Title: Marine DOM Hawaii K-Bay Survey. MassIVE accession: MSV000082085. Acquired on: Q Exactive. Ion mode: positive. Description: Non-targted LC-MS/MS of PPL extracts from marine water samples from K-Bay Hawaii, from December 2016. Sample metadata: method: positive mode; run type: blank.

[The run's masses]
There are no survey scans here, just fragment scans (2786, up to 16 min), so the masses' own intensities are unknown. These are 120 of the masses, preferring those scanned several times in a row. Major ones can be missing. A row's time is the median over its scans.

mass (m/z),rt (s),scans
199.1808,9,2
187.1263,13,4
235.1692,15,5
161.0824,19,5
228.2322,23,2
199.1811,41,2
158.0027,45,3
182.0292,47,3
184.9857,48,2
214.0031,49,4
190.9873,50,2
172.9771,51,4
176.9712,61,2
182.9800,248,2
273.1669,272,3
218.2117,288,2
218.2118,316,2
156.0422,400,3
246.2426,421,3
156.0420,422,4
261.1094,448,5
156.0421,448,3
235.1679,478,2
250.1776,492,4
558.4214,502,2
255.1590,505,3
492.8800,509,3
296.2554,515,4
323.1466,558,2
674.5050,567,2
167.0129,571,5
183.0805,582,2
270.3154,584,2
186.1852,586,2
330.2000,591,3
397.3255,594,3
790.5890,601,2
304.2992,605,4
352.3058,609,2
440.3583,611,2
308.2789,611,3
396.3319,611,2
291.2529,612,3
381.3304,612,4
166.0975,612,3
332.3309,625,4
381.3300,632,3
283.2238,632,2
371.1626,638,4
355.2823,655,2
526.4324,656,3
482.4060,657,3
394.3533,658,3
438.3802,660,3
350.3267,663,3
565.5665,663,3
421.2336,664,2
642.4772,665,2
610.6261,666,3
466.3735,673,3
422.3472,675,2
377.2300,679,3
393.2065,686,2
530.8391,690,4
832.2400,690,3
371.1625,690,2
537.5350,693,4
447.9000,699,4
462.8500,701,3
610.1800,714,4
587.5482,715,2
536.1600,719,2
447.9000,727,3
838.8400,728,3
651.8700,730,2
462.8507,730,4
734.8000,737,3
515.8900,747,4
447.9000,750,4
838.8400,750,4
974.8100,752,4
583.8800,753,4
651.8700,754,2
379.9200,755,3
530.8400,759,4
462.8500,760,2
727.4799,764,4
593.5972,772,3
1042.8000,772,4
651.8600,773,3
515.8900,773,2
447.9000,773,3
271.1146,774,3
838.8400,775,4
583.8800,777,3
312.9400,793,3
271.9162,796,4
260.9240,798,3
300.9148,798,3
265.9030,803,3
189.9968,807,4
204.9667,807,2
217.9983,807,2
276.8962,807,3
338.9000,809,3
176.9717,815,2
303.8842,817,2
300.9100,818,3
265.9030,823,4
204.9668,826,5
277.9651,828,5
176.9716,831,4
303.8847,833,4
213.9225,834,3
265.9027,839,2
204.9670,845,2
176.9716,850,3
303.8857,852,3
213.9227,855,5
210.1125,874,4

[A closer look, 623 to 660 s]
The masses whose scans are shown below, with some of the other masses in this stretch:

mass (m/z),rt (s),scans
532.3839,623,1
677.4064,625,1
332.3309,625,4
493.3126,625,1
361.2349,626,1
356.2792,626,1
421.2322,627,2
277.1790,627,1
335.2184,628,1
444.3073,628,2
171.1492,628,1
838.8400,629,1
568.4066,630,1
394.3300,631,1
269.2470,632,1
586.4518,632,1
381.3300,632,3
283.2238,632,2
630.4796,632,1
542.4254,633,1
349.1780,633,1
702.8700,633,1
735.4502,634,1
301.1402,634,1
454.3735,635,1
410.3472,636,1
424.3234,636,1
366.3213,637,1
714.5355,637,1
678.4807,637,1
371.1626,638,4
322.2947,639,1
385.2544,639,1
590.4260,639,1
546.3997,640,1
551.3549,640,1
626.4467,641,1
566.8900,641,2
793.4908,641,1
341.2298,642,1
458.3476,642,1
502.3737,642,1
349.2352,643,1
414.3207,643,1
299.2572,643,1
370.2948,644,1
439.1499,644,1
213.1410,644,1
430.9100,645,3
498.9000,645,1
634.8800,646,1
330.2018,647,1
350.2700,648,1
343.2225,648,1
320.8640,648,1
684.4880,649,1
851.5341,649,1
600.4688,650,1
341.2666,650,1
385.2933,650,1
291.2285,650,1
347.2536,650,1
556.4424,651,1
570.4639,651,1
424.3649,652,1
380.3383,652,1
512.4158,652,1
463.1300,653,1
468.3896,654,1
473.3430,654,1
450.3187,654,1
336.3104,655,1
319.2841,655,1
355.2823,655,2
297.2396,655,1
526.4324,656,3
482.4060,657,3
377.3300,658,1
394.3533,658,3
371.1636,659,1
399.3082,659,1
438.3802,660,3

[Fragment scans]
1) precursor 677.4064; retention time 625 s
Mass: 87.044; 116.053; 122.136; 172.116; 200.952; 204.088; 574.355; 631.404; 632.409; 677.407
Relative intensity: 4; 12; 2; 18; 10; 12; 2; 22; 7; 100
Precursor loses CH2O2 to 631.404. No formula scored well. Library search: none.

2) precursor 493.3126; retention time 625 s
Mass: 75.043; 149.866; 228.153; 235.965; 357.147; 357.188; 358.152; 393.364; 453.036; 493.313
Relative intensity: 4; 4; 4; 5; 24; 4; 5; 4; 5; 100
The ion is C26H46NaO7+. Another ion of the same compound would help confirm this.

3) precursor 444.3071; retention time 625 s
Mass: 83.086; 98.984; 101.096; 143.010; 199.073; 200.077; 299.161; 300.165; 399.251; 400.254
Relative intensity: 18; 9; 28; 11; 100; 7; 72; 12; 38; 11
Precursor loses C2H7N to 399.251. Peaks explained: 399.251 C18H40O7P+, 299.161 C12H28O6P+, 199.073 C6H16O5P+, 101.096 C6H13O+. Ion C20H47NO7P+, likely [M+NH4]+ of C20H43O7P; structure open.
Possible structures for C20H43O7P [M+NH4]+ (probability):
CCCCCCOCCOP(=O)(OCCOCCCC)OCCOCCCC (in silico): 0.10
none of these: 0.90

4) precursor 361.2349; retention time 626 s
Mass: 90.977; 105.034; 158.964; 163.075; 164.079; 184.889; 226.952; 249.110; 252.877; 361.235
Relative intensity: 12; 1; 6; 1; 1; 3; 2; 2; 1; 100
Ion formula probably C20H34NaO4+. A better scan would help confirm this.

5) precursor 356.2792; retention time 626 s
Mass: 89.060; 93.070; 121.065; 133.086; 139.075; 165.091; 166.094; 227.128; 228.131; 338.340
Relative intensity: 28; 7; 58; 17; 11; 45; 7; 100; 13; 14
Tentatively CC(C)(C)CC(C)(C)c1ccc(OCCOCCOCCO)cc1 (C20H34O4, [M+NH4]+).
Possible structures for C20H34O4 [M+NH4]+ (probability):
CC(C)(C)CC(C)(C)c1ccc(OCCOCCOCCO)cc1: 0.61
CCCCCC(C)(C)c1ccc(OCCOCCOCCO)cc1: 0.06
none of these: 0.33

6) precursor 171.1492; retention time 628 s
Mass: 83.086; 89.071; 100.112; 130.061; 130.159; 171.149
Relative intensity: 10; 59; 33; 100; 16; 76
Ion C9H19N2O+, likely [M+H]+ of C9H18N2O; structure open.

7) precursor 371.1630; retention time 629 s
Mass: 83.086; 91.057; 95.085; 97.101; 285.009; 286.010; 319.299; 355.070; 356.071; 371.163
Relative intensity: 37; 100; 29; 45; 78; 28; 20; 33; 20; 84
No formula scored well. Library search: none.

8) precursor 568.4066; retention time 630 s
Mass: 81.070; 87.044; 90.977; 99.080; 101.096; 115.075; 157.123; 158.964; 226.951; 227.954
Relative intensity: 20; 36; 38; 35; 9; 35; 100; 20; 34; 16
Assigned ions: 157.123 C9H17O2+, 115.075 C6H11O2+, 87.044 C4H7O2+. Ion C28H58NO10+, likely [M+NH4]+ of C28H54O10; structure open.

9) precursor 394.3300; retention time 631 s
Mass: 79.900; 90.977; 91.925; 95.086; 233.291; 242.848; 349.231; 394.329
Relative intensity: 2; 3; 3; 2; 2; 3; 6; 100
Ion formula probably C24H44NO3+. A better scan would help confirm this.

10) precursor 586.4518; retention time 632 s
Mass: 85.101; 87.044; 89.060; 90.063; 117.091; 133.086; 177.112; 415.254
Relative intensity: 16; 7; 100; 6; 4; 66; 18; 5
[M+NH4]+ of C29H60O10; probably CCCCCCCCCCCOCCOCCOCCOCCOCCOCCOCCOCCOCCO or a near isomer. Likely class: Organooxygen compounds.

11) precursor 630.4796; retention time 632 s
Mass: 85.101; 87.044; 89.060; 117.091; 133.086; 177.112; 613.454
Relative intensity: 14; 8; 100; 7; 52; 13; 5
Tentatively CCCCCCCCCCCOCCOCCOCCOCCOCCOCCOCCOCCOCCOCCO or a related isomer (C31H64O11, [M+NH4]+). Likely class: Organooxygen compounds.

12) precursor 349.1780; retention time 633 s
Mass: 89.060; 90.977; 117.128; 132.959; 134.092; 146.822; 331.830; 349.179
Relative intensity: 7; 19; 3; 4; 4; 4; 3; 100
No formula scored well. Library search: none.

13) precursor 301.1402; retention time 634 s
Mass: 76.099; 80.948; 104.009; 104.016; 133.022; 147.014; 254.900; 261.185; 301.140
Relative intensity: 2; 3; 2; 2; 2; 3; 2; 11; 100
The ion is C16H22NaO4+. A better scan would help confirm this.

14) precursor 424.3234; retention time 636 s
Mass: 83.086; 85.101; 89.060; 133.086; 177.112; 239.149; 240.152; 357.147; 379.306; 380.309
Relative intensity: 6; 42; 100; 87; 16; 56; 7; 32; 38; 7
Assigned ions: 379.306 C20H43O6+, 239.149 C10H23O6+, 177.112 C8H17O4+, 133.086 C6H13O3+, 89.060 C4H9O2+, 85.101 C6H13+. Ion formula probably C21H46NO7+.
Possible structures for C21H42O7 [M+NH4]+ (probability):
CCCCCCCCCCOCCOCCOCCOCCOCCOC=O (in silico): 0.13
none of these: 0.87

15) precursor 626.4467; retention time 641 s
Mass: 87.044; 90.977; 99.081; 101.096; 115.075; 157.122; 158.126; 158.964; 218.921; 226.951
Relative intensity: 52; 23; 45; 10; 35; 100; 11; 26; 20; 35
Peaks explained: 157.122 C9H17O2+, 87.044 C4H7O2+. Ion C31H64NO11+, likely [M+NH4]+ of C31H60O11; structure open.

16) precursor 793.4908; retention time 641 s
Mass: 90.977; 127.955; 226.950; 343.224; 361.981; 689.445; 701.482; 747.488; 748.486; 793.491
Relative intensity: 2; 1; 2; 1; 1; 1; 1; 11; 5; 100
Precursor loses CH2O2 to 747.488. No formula scored well. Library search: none.

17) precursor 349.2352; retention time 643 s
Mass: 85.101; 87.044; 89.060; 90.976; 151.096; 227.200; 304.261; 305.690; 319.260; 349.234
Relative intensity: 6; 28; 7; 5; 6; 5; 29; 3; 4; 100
No formula scored well. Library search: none.

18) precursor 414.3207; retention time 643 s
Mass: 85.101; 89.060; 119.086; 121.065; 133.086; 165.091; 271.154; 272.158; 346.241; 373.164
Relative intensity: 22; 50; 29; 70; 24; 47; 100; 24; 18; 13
Tentatively nonoxynol 4, CCCCCCCCCc1ccc(OCCOCCOCCOCCO)cc1 or a related isomer (C23H40O5, [M+NH4]+).

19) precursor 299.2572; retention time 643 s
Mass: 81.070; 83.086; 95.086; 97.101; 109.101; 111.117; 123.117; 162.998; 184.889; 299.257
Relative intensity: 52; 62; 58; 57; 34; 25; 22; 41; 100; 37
Ion C18H35O3+, likely [M+H]+ of C18H34O3; structure open. A better scan would help confirm this.
Possible structures for C18H34O3 [M+H]+ (probability):
FA 18:1+1O, CCCCCCCCC1OC1CCCCCCCC(=O)O: 0.28
10-Oxooctadecanoic acid, CCCCCCCCC(=O)CCCCCCCCC(=O)O: 0.04
12-Oxooctadecanoic acid, CCCCCCC(=O)CCCCCCCCCCC(=O)O: 0.03
none of these: 0.65

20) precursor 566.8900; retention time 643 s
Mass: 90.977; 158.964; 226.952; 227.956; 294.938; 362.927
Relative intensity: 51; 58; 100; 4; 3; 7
Reads as salt cluster ion.

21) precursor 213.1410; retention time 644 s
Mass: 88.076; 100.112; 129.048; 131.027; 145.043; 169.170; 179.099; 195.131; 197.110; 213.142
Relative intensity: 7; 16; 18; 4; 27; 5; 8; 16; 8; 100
Precursor loses H2O to 195.131. No formula scored well. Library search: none.

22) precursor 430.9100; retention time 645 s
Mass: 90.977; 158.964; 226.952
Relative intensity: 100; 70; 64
Reads as salt cluster ion.

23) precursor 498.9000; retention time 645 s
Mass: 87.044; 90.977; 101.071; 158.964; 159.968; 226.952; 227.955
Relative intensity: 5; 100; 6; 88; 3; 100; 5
Reads as salt cluster ion.

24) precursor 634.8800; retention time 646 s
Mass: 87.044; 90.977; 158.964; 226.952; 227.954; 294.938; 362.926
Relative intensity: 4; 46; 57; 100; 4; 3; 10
Reads as salt cluster ion.

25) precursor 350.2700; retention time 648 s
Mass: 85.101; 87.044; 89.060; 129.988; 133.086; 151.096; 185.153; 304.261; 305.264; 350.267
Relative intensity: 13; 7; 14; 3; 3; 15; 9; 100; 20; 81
Ion formula probably C21H36NO3+.

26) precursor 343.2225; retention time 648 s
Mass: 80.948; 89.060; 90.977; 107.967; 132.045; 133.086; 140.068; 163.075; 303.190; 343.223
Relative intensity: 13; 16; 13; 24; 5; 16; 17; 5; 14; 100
Comes out with scan 19, and together they fit one molecule, C18H34O3, as [M+H]+ there and [M+2Na-H]+ here. Going by this scan only: Ion formula probably C17H31N2O5+.

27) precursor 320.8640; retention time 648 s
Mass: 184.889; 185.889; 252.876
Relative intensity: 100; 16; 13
Reads as inorganic or metal-containing ion.

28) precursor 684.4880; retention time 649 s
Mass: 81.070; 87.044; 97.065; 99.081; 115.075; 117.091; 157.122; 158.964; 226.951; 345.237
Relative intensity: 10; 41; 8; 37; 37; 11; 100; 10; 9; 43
No formula scored well. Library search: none.

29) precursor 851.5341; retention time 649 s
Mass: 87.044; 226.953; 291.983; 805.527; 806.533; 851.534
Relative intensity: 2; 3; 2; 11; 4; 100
Precursor loses CH2O2 to 805.527. No formula scored well. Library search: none.

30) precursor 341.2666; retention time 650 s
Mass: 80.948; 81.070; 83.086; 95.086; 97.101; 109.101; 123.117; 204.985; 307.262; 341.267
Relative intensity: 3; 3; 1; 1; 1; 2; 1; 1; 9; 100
Assigned product ions: 123.117 C9H15+, 109.101 C8H13+, 95.086 C7H11+, 81.070 C6H9+. Ion formula probably C18H38NaO4+.

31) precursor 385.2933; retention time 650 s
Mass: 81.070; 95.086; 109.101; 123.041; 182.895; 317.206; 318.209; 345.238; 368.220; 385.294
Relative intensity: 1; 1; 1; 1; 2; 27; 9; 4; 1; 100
The ion is C20H42NaO5+. Another ion of the same compound would help confirm this.

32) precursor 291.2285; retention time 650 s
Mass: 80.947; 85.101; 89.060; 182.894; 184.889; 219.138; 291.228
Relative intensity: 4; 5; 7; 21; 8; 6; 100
Ion formula probably C17H32NaO2+. A better scan would help confirm this.

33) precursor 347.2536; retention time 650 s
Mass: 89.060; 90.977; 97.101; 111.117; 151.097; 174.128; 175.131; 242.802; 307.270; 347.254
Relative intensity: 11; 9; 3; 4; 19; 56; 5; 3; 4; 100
Possibly a dimer of the ion at 174.128. Ranked ion formulas (unconfirmed): C17H35N2O5+, score 0.38. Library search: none.

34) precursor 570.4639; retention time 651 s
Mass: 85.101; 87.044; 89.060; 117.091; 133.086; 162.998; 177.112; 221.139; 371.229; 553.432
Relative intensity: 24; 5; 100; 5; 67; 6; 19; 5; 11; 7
No formula scored well. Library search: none.

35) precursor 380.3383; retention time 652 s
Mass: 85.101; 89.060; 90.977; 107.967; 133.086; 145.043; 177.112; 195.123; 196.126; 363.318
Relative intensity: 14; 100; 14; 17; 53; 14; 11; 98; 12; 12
Fragments: 195.123 C8H19O5+, 85.101 C6H13+. Tentatively 3,6,9,12-Tetraoxatetracosan-1-ol, CCCCCCCCCCCCOCCOCCOCCOCCO or a related isomer (C20H42O5, [M+NH4]+).

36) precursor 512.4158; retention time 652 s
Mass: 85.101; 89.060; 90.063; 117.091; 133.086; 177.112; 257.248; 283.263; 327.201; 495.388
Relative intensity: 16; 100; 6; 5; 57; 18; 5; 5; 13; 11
Precursor loses NH3 to 495.388. Assigned product ions: 177.112 C8H17O4+, 133.086 C6H13O3+, 89.060 C4H9O2+. Tentatively Dodecylheptaglycol, CCCCCCCCCCCCOCCOCCOCCOCCOCCOCCOCCO or a related isomer (C26H54O8, [M+NH4]+). Likely class: Organooxygen compounds.

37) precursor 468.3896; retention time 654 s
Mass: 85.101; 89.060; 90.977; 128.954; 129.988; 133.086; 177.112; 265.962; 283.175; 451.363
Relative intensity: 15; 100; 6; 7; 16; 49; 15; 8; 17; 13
Precursor loses NH3 to 451.363. Ion C24H54NO7+, likely [M+NH4]+ of C24H50O7; structure open. Likely class: Organooxygen compounds.
Possible structures for C24H50O7 [M+NH4]+ (probability):
Hexaethylene glycol monododecyl ether, CCCCCCCCCCCCOCCOCCOCCOCCOCCOCCO: 0.38
CCCCCCCCCCC(C)OCCOCCOCCOCCOCCOCCO (in silico): 0.05
none of these: 0.57

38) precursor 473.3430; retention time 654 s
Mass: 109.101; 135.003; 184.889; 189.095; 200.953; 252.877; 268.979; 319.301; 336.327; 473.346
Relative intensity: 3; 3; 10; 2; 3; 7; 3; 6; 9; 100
Elutes with scan 37, and the two masses fit one molecule, C24H50O7, as [M+NH4]+ there and [M+Na]+ here. So this ion is probably C24H50NaO7+.

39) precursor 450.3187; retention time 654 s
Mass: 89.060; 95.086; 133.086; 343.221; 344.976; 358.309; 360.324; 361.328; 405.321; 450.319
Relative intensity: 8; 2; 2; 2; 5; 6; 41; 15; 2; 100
Ion formula probably C24H45NNaO5+.

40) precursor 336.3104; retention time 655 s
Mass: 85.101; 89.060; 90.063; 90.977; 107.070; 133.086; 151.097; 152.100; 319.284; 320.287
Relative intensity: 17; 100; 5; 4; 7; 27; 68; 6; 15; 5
Precursor loses NH3 to 319.284. Fragments: 319.284 C18H39O4+, 151.097 C6H15O4+, 85.101 C6H13+. [M+NH4]+ of C18H38O4; probably Triethylene Glycol Monododecyl Ether, CCCCCCCCCCCCOCCOCCOCCO or a near isomer. Likely class: Organooxygen compounds.

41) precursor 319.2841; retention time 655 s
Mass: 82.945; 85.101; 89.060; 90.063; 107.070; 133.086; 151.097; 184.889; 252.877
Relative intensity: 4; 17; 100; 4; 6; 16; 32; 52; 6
Appears at about the same time as scan 40, and the two masses fit one molecule, C18H38O4, as [M+NH4]+ there and [M+H]+ here. Assigned ions: 151.097 C6H15O4+, 107.070 C4H11O3+, 85.101 C6H13+. [M+H]+ of C18H38O4; probably Triethylene Glycol Monododecyl Ether, CCCCCCCCCCCCOCCOCCOCCO or a near isomer. Likely class: Organooxygen compounds.

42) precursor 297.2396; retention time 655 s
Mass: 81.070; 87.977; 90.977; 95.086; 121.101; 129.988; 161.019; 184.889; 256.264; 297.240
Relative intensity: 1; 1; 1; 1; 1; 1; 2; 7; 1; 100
No formula scored well. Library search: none.

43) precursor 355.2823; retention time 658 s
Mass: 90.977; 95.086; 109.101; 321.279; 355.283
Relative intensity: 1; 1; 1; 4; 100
The ion is C19H40NaO4+. Another ion of the same compound would help confirm this.

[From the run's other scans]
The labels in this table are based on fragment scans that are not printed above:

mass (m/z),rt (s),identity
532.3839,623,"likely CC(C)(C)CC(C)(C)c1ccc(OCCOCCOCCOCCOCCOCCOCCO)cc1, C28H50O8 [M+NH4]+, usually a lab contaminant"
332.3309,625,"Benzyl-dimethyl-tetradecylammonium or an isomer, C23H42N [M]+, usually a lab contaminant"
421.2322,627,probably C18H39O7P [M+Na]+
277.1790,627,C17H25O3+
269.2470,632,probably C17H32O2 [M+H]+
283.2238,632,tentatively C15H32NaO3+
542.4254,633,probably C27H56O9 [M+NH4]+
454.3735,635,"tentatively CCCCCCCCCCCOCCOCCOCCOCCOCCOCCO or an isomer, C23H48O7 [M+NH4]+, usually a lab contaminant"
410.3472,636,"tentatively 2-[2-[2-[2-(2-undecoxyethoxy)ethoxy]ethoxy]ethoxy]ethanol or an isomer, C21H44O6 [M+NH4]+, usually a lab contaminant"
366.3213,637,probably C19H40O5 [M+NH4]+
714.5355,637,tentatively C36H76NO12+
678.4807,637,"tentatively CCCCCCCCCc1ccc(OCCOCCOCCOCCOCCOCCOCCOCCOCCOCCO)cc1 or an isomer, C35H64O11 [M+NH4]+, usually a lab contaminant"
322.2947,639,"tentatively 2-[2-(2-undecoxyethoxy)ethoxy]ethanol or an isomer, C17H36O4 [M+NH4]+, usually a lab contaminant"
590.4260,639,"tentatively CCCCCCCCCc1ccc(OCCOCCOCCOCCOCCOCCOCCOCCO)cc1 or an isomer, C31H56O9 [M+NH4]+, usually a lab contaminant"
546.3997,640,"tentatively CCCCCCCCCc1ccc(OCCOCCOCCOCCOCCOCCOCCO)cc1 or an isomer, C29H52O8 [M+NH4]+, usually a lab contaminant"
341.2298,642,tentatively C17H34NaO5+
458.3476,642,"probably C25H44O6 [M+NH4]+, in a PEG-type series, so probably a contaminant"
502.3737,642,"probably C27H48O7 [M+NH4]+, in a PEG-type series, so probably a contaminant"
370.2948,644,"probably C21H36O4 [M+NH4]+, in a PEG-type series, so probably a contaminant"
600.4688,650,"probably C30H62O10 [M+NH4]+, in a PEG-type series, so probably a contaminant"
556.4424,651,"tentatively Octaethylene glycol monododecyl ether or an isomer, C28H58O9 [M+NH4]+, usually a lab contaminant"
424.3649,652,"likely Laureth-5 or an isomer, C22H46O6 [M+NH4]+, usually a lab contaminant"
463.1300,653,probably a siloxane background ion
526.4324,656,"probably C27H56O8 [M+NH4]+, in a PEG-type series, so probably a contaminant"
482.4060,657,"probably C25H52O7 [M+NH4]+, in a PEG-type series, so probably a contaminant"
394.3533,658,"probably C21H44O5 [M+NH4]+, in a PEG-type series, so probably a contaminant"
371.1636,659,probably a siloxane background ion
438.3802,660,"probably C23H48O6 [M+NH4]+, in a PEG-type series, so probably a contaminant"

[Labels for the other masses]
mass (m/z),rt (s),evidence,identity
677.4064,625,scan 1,unlabelled
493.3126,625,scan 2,probably C26H46NaO7+
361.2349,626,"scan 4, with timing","probably [M+Na]+ of the molecule that gives 356.2792 (tentatively CC(C)(C)CC(C)(C)c1ccc(OCCOCCOCCO)cc1), usually a lab contaminant"
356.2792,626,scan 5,"tentatively CC(C)(C)CC(C)(C)c1ccc(OCCOCCOCCO)cc1, C20H34O4 [M+NH4]+, usually a lab contaminant"
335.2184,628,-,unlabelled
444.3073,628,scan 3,probably C20H43O7P [M+NH4]+
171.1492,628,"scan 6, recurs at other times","probably C9H18N2O [M+H]+ (perhaps background, or a peak's tail)"
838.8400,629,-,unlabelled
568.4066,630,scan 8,probably C28H54O10 [M+NH4]+
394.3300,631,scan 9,tentatively C24H44NO3+
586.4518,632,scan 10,"likely CCCCCCCCCCCOCCOCCOCCOCCOCCOCCOCCOCCOCCO or an isomer, C29H60O10 [M+NH4]+, usually a lab contaminant"
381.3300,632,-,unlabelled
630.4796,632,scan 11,"tentatively CCCCCCCCCCCOCCOCCOCCOCCOCCOCCOCCOCCOCCOCCO or an isomer, C31H64O11 [M+NH4]+, usually a lab contaminant"
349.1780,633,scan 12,unlabelled
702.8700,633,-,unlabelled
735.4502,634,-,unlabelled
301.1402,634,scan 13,probably C16H22NaO4+
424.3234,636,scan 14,tentatively C21H46NO7+
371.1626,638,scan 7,unlabelled
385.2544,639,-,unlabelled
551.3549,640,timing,"probably [M+Na]+ of the molecule that gives 546.3997 (tentatively CCCCCCCCCc1ccc(OCCOCCOCCOCCOCCOCCOCCO)cc1 or an isomer), usually a lab contaminant"
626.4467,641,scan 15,probably C31H60O11 [M+NH4]+
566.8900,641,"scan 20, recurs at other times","probably a salt cluster ion (perhaps background, or a peak's tail)"
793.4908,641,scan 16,unlabelled
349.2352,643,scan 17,unlabelled
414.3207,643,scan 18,"tentatively nonoxynol 4 or an isomer, C23H40O5 [M+NH4]+, usually a lab contaminant"
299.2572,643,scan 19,probably C18H34O3 [M+H]+
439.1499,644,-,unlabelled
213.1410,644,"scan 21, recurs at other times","unlabelled (perhaps background, or a peak's tail)"
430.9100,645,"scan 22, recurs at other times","probably a salt cluster ion (perhaps background, or a peak's tail)"
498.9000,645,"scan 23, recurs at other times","probably a salt cluster ion (perhaps background, or a peak's tail)"
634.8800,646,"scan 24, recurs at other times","probably a salt cluster ion (perhaps background, or a peak's tail)"
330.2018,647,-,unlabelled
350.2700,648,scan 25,tentatively C21H36NO3+
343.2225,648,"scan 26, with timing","tentatively C17H31N2O5+, though it may just be [M+2Na-H]+ of the molecule that gives 299.2572 (C18H34O3)"
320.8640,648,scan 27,probably an inorganic or metal-containing ion
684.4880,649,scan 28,unlabelled
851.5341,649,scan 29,unlabelled
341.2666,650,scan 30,tentatively C18H38NaO4+
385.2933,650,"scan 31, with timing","probably [M+Na]+ of the molecule that gives 380.3383 (tentatively 3,6,9,12-Tetraoxatetracosan-1-ol or an isomer), usually a lab contaminant"
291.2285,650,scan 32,tentatively C17H32NaO2+
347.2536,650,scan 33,unlabelled
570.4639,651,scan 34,unlabelled
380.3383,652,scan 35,"tentatively 3,6,9,12-Tetraoxatetracosan-1-ol or an isomer, C20H42O5 [M+NH4]+, usually a lab contaminant"
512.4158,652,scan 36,"tentatively Dodecylheptaglycol or an isomer, C26H54O8 [M+NH4]+, usually a lab contaminant"
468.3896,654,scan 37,"probably C24H50O7 [M+NH4]+, in a PEG-type series, so probably a contaminant"
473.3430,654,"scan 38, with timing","probably [M+Na]+ of the molecule that gives 468.3896 (C24H50O7), in a PEG-type series, so probably a contaminant"
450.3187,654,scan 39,tentatively C24H45NNaO5+
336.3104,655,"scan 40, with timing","probably [M+NH4]+ of the molecule that gives 319.2841 (likely Triethylene Glycol Monododecyl Ether or an isomer), usually a lab contaminant"
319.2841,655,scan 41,"likely Triethylene Glycol Monododecyl Ether or an isomer, C18H38O4 [M+H]+, usually a lab contaminant"
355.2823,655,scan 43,probably C19H40NaO4+
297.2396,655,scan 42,unlabelled
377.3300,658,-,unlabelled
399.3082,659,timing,"probably [M+Na]+ of the molecule that gives 394.3533 (C21H44O5), in a PEG-type series, so probably a contaminant"

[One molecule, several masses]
- At 626 s, 2 masses probably come from one molecule, tentatively CC(C)(C)CC(C)(C)c1ccc(OCCOCCOCCO)cc1 (C20H34O4), usually a lab contaminant: 356.2792 [M+NH4]+ and 361.2349 [M+Na]+.
- At 640 s, 2 masses probably come from one molecule, tentatively CCCCCCCCCc1ccc(OCCOCCOCCOCCOCCOCCOCCO)cc1 or an isomer (C29H52O8), usually a lab contaminant: 546.3997 [M+NH4]+ and 551.3549 [M+Na]+.
- At 652 s, 2 masses probably come from one molecule, tentatively 3,6,9,12-Tetraoxatetracosan-1-ol or an isomer (C20H42O5), usually a lab contaminant: 380.3383 [M+NH4]+ and 385.2933 [M+Na]+.
- At 654 s, 2 masses probably come from one molecule, C24H50O7, in a PEG-type series, so probably a contaminant: 468.3896 [M+NH4]+ and 473.3430 [M+Na]+.
- At 655 s, 2 masses probably come from one molecule, likely Triethylene Glycol Monododecyl Ether or an isomer (C18H38O4), usually a lab contaminant: 319.2841 [M+H]+ and 336.3104 [M+NH4]+.
- At 658 s, 2 masses probably come from one molecule, C21H44O5, in a PEG-type series, so probably a contaminant: 394.3533 [M+NH4]+ and 399.3082 [M+Na]+.